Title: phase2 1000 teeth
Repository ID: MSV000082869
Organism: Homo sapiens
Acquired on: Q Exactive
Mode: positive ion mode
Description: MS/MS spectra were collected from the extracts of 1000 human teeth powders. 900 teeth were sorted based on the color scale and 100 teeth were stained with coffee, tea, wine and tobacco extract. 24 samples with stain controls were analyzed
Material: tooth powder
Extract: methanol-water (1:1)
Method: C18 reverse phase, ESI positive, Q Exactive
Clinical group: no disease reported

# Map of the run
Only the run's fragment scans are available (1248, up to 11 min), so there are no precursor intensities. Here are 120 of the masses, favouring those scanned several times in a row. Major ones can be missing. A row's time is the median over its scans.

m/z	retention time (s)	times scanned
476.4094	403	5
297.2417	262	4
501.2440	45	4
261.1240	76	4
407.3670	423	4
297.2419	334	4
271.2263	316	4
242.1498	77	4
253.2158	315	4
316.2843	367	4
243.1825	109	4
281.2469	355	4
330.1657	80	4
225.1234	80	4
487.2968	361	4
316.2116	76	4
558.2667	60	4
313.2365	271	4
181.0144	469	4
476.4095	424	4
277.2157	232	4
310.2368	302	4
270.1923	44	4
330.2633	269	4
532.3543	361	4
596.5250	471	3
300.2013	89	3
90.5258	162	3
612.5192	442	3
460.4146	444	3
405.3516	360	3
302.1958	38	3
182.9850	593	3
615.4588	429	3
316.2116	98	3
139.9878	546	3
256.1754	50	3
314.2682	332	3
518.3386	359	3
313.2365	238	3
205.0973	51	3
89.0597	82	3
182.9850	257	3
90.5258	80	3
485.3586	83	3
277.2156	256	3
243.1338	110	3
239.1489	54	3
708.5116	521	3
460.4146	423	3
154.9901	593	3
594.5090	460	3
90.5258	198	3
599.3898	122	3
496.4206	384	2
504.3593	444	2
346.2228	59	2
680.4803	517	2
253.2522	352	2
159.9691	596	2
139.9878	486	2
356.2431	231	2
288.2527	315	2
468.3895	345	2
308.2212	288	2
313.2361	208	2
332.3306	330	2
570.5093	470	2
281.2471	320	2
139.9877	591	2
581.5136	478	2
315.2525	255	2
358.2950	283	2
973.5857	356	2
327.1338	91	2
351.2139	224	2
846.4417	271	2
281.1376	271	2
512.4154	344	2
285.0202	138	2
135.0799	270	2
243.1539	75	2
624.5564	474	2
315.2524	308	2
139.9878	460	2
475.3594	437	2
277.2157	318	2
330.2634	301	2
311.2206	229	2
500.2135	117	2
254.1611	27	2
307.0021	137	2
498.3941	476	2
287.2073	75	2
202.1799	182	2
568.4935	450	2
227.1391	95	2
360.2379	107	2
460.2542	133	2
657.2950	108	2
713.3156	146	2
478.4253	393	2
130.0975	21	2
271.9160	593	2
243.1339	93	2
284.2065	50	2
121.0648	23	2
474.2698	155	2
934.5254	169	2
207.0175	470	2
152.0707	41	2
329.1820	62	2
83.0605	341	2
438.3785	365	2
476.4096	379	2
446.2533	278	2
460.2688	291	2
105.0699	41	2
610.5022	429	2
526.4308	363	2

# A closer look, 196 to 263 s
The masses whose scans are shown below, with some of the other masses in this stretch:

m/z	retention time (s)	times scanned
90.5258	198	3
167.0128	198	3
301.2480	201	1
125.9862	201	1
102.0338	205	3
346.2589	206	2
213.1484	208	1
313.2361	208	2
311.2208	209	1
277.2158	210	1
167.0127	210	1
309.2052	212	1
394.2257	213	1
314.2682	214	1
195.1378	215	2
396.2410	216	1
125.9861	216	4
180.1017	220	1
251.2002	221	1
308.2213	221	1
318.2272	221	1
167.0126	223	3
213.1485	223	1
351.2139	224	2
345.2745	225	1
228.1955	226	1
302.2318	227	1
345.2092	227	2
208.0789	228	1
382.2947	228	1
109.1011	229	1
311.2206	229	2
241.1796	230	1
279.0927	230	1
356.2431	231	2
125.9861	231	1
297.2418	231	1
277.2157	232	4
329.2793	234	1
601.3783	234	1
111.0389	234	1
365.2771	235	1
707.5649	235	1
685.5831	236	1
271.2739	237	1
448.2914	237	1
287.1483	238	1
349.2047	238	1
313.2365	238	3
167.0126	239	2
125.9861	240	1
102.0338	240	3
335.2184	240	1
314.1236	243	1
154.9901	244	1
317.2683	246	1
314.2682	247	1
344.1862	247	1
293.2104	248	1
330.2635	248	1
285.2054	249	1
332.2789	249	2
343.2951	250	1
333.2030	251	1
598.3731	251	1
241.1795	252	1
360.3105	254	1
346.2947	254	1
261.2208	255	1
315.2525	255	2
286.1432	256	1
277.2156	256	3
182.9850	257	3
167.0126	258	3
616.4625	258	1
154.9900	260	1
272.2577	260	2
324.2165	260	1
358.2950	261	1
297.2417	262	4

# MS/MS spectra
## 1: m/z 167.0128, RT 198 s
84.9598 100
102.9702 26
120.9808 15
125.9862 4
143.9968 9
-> Reads as inorganic or metal-containing ion. Estimated probability 0.80.

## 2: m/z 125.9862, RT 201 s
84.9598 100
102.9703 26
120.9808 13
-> Likely calcium adduct ion: CaC3H4NO2+. Estimated probability 0.65.

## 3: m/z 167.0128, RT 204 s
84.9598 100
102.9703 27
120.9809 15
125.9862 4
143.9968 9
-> Reads as inorganic or metal-containing ion. Estimated probability 0.80.

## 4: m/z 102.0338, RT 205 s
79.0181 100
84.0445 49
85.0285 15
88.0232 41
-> No annotation.

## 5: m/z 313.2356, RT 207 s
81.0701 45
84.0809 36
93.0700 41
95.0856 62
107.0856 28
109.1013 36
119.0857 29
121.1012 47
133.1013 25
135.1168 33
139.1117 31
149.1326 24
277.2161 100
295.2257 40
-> Mass differences fit H2O to 295.2257. Low-mass fragments fit 149.1326 C11H17+, 139.1117 C9H15O+, 135.1168 C10H15+, 121.1012 C9H13+, 109.1013 C8H13+, 107.0856 C8H11+, 95.0856 C7H11+, 93.0700 C7H9+, 84.0809 C5H10N+, 81.0701 C6H9+.

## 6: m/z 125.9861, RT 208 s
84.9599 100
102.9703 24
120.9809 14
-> Likely calcium adduct ion: CaC3H4NO2+. Estimated probability 0.65.

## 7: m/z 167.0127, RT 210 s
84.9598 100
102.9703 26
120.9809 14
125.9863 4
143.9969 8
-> Reads as inorganic or metal-containing ion. Estimated probability 0.80.

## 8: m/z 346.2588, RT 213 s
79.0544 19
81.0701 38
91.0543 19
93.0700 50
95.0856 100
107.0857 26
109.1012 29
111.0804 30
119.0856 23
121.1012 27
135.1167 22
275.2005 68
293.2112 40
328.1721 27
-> C18H36NO5+; most likely C18H32O5 as [M+NH4]+. No structure assigned. Estimated probability 0.98.
Annotated peaks:
79.0544 C6H7+
81.0701 C6H9+
91.0543 C7H7+
93.0700 C7H9+
95.0856 C7H11+
107.0857 C8H11+
109.1012 C8H13+
111.0804 C7H11O+
119.0856 C9H11+
121.1012 C9H13+
135.1167 C10H15+
275.2005 C18H27O2+
293.2112 C18H29O3+ loss of 2 H2O + NH3

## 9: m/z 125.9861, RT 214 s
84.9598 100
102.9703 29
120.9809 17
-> Likely calcium adduct ion: CaC3H4NO2+. Estimated probability 0.65.

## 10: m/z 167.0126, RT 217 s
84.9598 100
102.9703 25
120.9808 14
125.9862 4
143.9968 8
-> Reads as inorganic or metal-containing ion. Estimated probability 0.80.

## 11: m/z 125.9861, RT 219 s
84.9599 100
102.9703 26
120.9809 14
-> Likely calcium adduct ion: CaC3H4NO2+. Estimated probability 0.65.

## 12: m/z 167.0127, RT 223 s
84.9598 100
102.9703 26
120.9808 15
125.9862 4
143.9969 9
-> Reads as inorganic or metal-containing ion. Estimated probability 0.80.

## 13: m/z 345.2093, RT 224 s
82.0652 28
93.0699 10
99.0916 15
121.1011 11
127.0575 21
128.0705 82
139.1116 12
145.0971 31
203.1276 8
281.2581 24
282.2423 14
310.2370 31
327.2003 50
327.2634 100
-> Mass differences fit H2O to 327.2003. Low-mass fragments fit 145.0971 C6H13N2O2+, 139.1116 C9H15O+, 128.0705 C6H10NO2+, 121.1011 C9H13+, 99.0916 C5H11N2+, 93.0699 C7H9+, 82.0652 C5H8N+.

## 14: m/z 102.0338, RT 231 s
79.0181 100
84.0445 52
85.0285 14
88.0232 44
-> Ion formula probably C7H4N+. Another ion of the same compound would help confirm this. Much of the strong signal is not assigned to this ion.

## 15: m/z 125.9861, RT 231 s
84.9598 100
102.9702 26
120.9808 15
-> Likely calcium adduct ion: CaC3H4NO2+. Estimated probability 0.65.

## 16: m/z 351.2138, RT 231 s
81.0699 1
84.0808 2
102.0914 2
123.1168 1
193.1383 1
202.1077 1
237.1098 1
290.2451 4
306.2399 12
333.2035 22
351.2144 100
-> Ion formula probably C18H32NaO5+. A better scan would help confirm this. Estimated probability 0.78.
Annotated peaks:
81.0699 C6H9+
123.1168 C9H15+
237.1098 C11H18NaO4+
333.2035 C18H30NaO4+ loss of H2O
351.2144 precursor

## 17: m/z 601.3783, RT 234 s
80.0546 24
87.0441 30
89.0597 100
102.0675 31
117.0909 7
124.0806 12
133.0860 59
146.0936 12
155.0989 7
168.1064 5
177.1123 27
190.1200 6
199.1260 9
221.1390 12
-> Ion formula probably C28H57O13+. Estimated probability 0.79.
Annotated peaks:
87.0441 C4H7O2+
89.0597 C4H9O2+
117.0909 C6H13O2+
133.0860 C6H13O3+
177.1123 C8H17O4+
221.1390 C10H21O5+

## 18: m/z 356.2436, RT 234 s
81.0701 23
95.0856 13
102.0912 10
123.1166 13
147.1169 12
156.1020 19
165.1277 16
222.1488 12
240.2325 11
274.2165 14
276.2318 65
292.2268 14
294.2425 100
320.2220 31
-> C19H34NO5+; most likely C19H33NO5 as [M+H]+. No structure assigned. Estimated probability 0.75.
Annotated peaks:
81.0701 C6H9+
95.0856 C7H11+
102.0912 C5H12NO+
123.1166 C9H15+
147.1169 C11H15+
156.1020 C8H14NO2+
165.1277 C11H17O+
222.1488 C13H20NO2+
240.2325 C15H30NO+
274.2165 C18H28NO+
276.2318 C18H30NO+ loss of CH4O4
292.2268 C18H30NO2+ loss of CH2O2 + H2O
294.2425 C18H32NO2+ loss of CH2O3
320.2220 C19H30NO3+ loss of 2 H2O

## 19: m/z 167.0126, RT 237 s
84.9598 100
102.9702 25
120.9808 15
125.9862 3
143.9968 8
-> Reads as inorganic or metal-containing ion. Estimated probability 0.80.

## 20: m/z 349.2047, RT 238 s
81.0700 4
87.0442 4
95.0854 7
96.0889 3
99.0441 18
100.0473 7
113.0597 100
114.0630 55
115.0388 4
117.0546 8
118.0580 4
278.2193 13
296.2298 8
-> C16H30NO7+; most likely C16H26O7 as [M+NH4]+. No structure assigned. What was isolated is the M+1 isotope of that ion. Estimated probability 0.89.

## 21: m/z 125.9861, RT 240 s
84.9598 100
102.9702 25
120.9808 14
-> Likely calcium adduct ion: CaC3H4NO2+. Estimated probability 0.65.

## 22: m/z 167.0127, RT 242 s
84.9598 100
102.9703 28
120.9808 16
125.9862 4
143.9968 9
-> Reads as inorganic or metal-containing ion. Estimated probability 0.80.

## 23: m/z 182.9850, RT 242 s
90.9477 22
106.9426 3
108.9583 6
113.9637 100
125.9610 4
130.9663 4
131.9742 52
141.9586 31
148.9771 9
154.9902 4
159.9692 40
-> Reads as inorganic or metal-containing ion. Estimated probability 0.80.

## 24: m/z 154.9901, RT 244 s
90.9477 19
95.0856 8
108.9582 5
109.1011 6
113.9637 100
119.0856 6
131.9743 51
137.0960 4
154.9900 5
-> Likely iron adduct ion: FeC4H7N2O+. Estimated probability 0.92.

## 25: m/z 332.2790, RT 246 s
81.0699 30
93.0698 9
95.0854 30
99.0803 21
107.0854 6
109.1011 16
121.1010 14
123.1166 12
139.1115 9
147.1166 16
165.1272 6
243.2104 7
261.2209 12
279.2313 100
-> C18H38NO4+; most likely C18H34O4 as [M+NH4]+. No structure assigned. Estimated probability 0.95.
Annotated peaks:
81.0699 C6H9+
93.0698 C7H9+
95.0854 C7H11+
99.0803 C6H11O+
107.0854 C8H11+
109.1011 C8H13+
121.1010 C9H13+
123.1166 C9H15+
139.1115 C9H15O+
147.1166 C11H15+
165.1272 C11H17O+
243.2104 C18H27+
261.2209 C18H29O+
279.2313 C18H31O2+ loss of 2 H2O + NH3

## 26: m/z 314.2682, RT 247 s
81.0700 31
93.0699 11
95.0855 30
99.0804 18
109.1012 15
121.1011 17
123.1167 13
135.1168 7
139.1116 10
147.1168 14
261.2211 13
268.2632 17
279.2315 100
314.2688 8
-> C18H36NO3+; most likely C18H32O3 as [M+NH4]+. No structure assigned. Estimated probability 0.97.
Annotated peaks:
81.0700 C6H9+
93.0699 C7H9+
95.0855 C7H11+
99.0804 C6H11O+
109.1012 C8H13+
121.1011 C9H13+
123.1167 C9H15+
135.1168 C10H15+
139.1116 C9H15O+
147.1168 C11H15+
261.2211 C18H29O+ loss of 2 H2O + NH3
268.2632 C17H34NO+ loss of CH2O2
279.2315 C18H31O2+ loss of H2O + NH3
314.2688 precursor

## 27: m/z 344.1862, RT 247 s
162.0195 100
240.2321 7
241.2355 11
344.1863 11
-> [M+Na]+ of C15H31NO4S; probably 2-[dodecanoyl(methyl)amino]ethanesulfonic acid, CCCCCCCCCCCC(=O)N(C)CCS(=O)(=O)O or a near isomer. Estimated probability 0.77. Class: Fatty Acyls.
Annotated peaks:
240.2321 C15H30NO+
344.1863 precursor

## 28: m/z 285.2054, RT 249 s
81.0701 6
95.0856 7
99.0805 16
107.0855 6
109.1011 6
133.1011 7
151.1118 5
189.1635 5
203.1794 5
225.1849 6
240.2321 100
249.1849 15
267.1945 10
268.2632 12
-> C16H29O4+; most likely C16H28O4 as [M+H]+. No structure assigned. Much of the strong signal is not assigned to this ion.

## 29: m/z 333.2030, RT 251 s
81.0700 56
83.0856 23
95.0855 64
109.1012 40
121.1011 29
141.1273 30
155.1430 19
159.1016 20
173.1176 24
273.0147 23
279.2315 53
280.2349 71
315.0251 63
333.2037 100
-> C18H30NaO4+; most likely C18H30O4 as [M+Na]+. No structure assigned. A better scan would help confirm this. Estimated probability 0.87.
Annotated peaks:
81.0700 C6H9+
83.0856 C6H11+
95.0855 C7H11+
109.1012 C8H13+
121.1011 C9H13+
141.1273 C9H17O+
155.1430 C10H19O+
159.1016 C8H15O3+
173.1176 C9H17O3+
333.2037 precursor

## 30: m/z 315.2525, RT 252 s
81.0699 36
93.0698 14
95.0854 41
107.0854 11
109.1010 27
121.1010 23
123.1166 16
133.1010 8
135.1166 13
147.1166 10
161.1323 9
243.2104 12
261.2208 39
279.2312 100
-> C18H35O4+; most likely C18H34O4 as [M+H]+. No structure assigned. Estimated probability 0.82.
Annotated peaks:
81.0699 C6H9+
93.0698 C7H9+
95.0854 C7H11+
107.0854 C8H11+
109.1010 C8H13+
121.1010 C9H13+
123.1166 C9H15+
133.1010 C10H13+
135.1166 C10H15+
147.1166 C11H15+
161.1323 C12H17+
243.2104 C18H27+
261.2208 C18H29O+ loss of 3 H2O
279.2312 C18H31O2+ loss of 2 H2O
Chance of each structure for C18H34O4 [M+H]+:
18-hydroxy-(9,10)-epoxy-octadecanoate, O=C(O)CCCCCCCC1OC1CCCCCCCCO (0.10)
other (0.90)

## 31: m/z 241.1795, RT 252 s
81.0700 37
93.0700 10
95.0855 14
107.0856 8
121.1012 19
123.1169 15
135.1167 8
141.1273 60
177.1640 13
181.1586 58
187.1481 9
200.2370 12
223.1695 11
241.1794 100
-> C14H25O3+; most likely C14H24O3 as [M+H]+. No structure assigned. Estimated probability 0.83.
Annotated peaks:
81.0700 C6H9+
93.0700 C7H9+
95.0855 C7H11+
107.0856 C8H11+
121.1012 C9H13+
123.1169 C9H15+
135.1167 C10H15+
141.1273 C9H17O+
177.1640 C13H21+ loss of CH2O2 + H2O
181.1586 C12H21O+ loss of C2H4O2
187.1481 C14H19+ loss of 3 H2O
223.1695 C14H23O2+ loss of H2O
241.1794 precursor
Chance of each structure for C14H24O3 [M+H]+:
CCCCCCCCC(=O)CC1CCC(=O)O1 (in silico) (0.19)
other (0.81)

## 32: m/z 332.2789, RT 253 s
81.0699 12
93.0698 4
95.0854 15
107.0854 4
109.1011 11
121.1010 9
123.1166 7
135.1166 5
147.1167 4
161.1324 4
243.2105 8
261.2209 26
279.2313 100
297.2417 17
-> C18H38NO4+; most likely C18H34O4 as [M+NH4]+. No structure assigned. Estimated probability 0.96.
Annotated peaks:
81.0699 C6H9+
93.0698 C7H9+
95.0854 C7H11+
109.1011 C8H13+
121.1010 C9H13+
123.1166 C9H15+
135.1166 C10H15+
147.1167 C11H15+
161.1324 C12H17+
243.2105 C18H27+
261.2209 C18H29O+
279.2313 C18H31O2+ loss of 2 H2O + NH3
297.2417 C18H33O3+ loss of H2O + NH3

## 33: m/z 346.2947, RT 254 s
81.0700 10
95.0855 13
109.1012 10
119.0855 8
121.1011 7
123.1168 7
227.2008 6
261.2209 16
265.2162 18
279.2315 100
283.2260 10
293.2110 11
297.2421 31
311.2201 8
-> C19H40NO4+; most likely C19H36O4 as [M+NH4]+. No structure assigned. Estimated probability 0.93.
Annotated peaks:
81.0700 C6H9+
95.0855 C7H11+
109.1012 C8H13+
119.0855 C9H11+
121.1011 C9H13+
123.1168 C9H15+
227.2008 C14H27O2+
261.2209 C18H29O+
265.2162 C17H29O2+
279.2315 C18H31O2+
283.2260 C17H31O3+
297.2421 C18H33O3+

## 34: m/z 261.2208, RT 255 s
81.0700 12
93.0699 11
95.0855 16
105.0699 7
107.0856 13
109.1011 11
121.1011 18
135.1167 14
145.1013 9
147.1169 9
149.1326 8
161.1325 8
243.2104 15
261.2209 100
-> The ion is C18H29O+. Estimated probability 1.00. Class: Fatty Acyls.
Annotated peaks:
81.0700 C6H9+
93.0699 C7H9+
95.0855 C7H11+
105.0699 C8H9+
107.0856 C8H11+
109.1011 C8H13+
121.1011 C9H13+
135.1167 C10H15+
145.1013 C11H13+
147.1169 C11H15+
149.1326 C11H17+
161.1325 C12H17+
243.2104 C18H27+ loss of H2O
261.2209 precursor

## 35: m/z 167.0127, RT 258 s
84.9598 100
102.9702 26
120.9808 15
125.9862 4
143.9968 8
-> Reads as inorganic or metal-containing ion. Estimated probability 0.80.

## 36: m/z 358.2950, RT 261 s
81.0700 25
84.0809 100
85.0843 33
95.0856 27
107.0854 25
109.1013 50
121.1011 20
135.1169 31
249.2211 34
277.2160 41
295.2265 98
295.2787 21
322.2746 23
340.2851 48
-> The ion is C20H40NO4+. Estimated probability 0.96.
Annotated peaks:
81.0700 C6H9+
84.0809 C5H10N+
95.0856 C7H11+
107.0854 C8H11+
109.1013 C8H13+
121.1011 C9H13+
135.1169 C10H15+
249.2211 C17H29O+
277.2160 C18H29O2+
295.2265 C18H31O3+
322.2746 C20H36NO2+ loss of 2 H2O
340.2851 C20H38NO3+ loss of H2O

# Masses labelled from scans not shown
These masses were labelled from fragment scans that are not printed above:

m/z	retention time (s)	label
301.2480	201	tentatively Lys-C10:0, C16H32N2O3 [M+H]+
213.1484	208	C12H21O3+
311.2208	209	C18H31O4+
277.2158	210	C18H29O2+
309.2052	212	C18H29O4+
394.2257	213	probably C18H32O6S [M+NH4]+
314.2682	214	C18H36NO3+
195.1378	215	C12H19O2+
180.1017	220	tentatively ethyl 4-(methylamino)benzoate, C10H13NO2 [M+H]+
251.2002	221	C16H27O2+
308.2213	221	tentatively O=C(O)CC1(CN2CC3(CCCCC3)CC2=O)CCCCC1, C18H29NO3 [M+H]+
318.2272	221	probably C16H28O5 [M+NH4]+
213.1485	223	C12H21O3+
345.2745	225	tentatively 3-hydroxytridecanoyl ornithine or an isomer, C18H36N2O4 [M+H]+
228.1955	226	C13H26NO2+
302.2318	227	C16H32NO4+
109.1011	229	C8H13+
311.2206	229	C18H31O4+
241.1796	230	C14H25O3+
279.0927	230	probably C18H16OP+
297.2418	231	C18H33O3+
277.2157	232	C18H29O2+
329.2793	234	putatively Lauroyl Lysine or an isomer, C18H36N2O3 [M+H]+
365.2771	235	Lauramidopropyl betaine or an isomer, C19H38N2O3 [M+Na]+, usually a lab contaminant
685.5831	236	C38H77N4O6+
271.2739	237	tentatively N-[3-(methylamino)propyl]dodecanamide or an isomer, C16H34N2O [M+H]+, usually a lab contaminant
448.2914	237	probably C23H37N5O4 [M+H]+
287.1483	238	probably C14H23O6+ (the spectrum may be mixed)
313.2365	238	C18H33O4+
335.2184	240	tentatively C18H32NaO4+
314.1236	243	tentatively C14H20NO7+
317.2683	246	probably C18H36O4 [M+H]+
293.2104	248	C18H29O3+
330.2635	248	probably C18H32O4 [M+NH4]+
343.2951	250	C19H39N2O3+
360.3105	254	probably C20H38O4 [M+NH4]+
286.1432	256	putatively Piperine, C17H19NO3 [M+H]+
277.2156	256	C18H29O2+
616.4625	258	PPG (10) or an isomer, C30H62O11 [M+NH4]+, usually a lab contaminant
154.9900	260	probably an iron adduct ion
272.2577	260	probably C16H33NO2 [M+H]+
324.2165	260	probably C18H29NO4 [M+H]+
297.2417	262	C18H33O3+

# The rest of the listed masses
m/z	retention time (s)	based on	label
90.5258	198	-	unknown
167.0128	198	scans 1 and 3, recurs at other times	probably an inorganic or metal-containing ion (perhaps background, or a peak's tail)
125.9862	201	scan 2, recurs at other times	probably a calcium adduct ion (perhaps background, or a peak's tail)
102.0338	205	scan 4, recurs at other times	unknown (perhaps background, or a peak's tail)
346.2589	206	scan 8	probably C18H32O5 [M+NH4]+
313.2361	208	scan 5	unknown
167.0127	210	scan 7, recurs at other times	probably an inorganic or metal-containing ion (perhaps background, or a peak's tail)
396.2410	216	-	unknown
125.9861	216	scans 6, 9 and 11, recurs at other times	probably a calcium adduct ion (perhaps background, or a peak's tail)
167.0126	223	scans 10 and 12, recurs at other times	probably an inorganic or metal-containing ion (perhaps background, or a peak's tail)
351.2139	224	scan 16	tentatively C18H32NaO5+
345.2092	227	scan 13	unknown
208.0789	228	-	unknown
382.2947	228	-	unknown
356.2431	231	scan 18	probably C19H33NO5 [M+H]+
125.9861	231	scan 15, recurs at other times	probably a calcium adduct ion (perhaps background, or a peak's tail)
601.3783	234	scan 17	tentatively C28H57O13+
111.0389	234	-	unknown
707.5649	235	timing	probably [2M+Na]+ of the molecule that gives 365.2771 (Lauramidopropyl betaine or an isomer), usually a lab contaminant
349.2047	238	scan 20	perhaps an isotope peak of C16H30NO7+
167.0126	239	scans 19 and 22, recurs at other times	probably an inorganic or metal-containing ion (perhaps background, or a peak's tail)
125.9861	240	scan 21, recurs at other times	probably a calcium adduct ion (perhaps background, or a peak's tail)
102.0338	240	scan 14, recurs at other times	tentatively C7H4N+ (the spectrum may be mixed) (perhaps background, or a peak's tail)
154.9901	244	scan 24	probably an iron adduct ion
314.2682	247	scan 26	probably C18H32O3 [M+NH4]+
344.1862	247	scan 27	likely 2-[dodecanoyl(methyl)amino]ethanesulfonic acid or an isomer, C15H31NO4S [M+Na]+, usually a lab contaminant
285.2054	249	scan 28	probably C16H28O4 [M+H]+ (the spectrum may be mixed)
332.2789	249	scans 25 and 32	probably C18H34O4 [M+NH4]+
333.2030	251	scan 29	probably C18H30O4 [M+Na]+
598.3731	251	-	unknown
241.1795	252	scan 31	probably C14H24O3 [M+H]+
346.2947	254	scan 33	probably C19H36O4 [M+NH4]+
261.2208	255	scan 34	C18H29O+
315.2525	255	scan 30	probably C18H34O4 [M+H]+
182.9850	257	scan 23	probably an inorganic or metal-containing ion
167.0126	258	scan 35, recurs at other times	probably an inorganic or metal-containing ion (perhaps background, or a peak's tail)
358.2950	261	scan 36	C20H40NO4+

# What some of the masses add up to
- At 235 s, 2 masses probably come from one molecule, Lauramidopropyl betaine or an isomer (C19H38N2O3), usually a lab contaminant: 365.2771 [M+Na]+ and 707.5649 [2M+Na]+.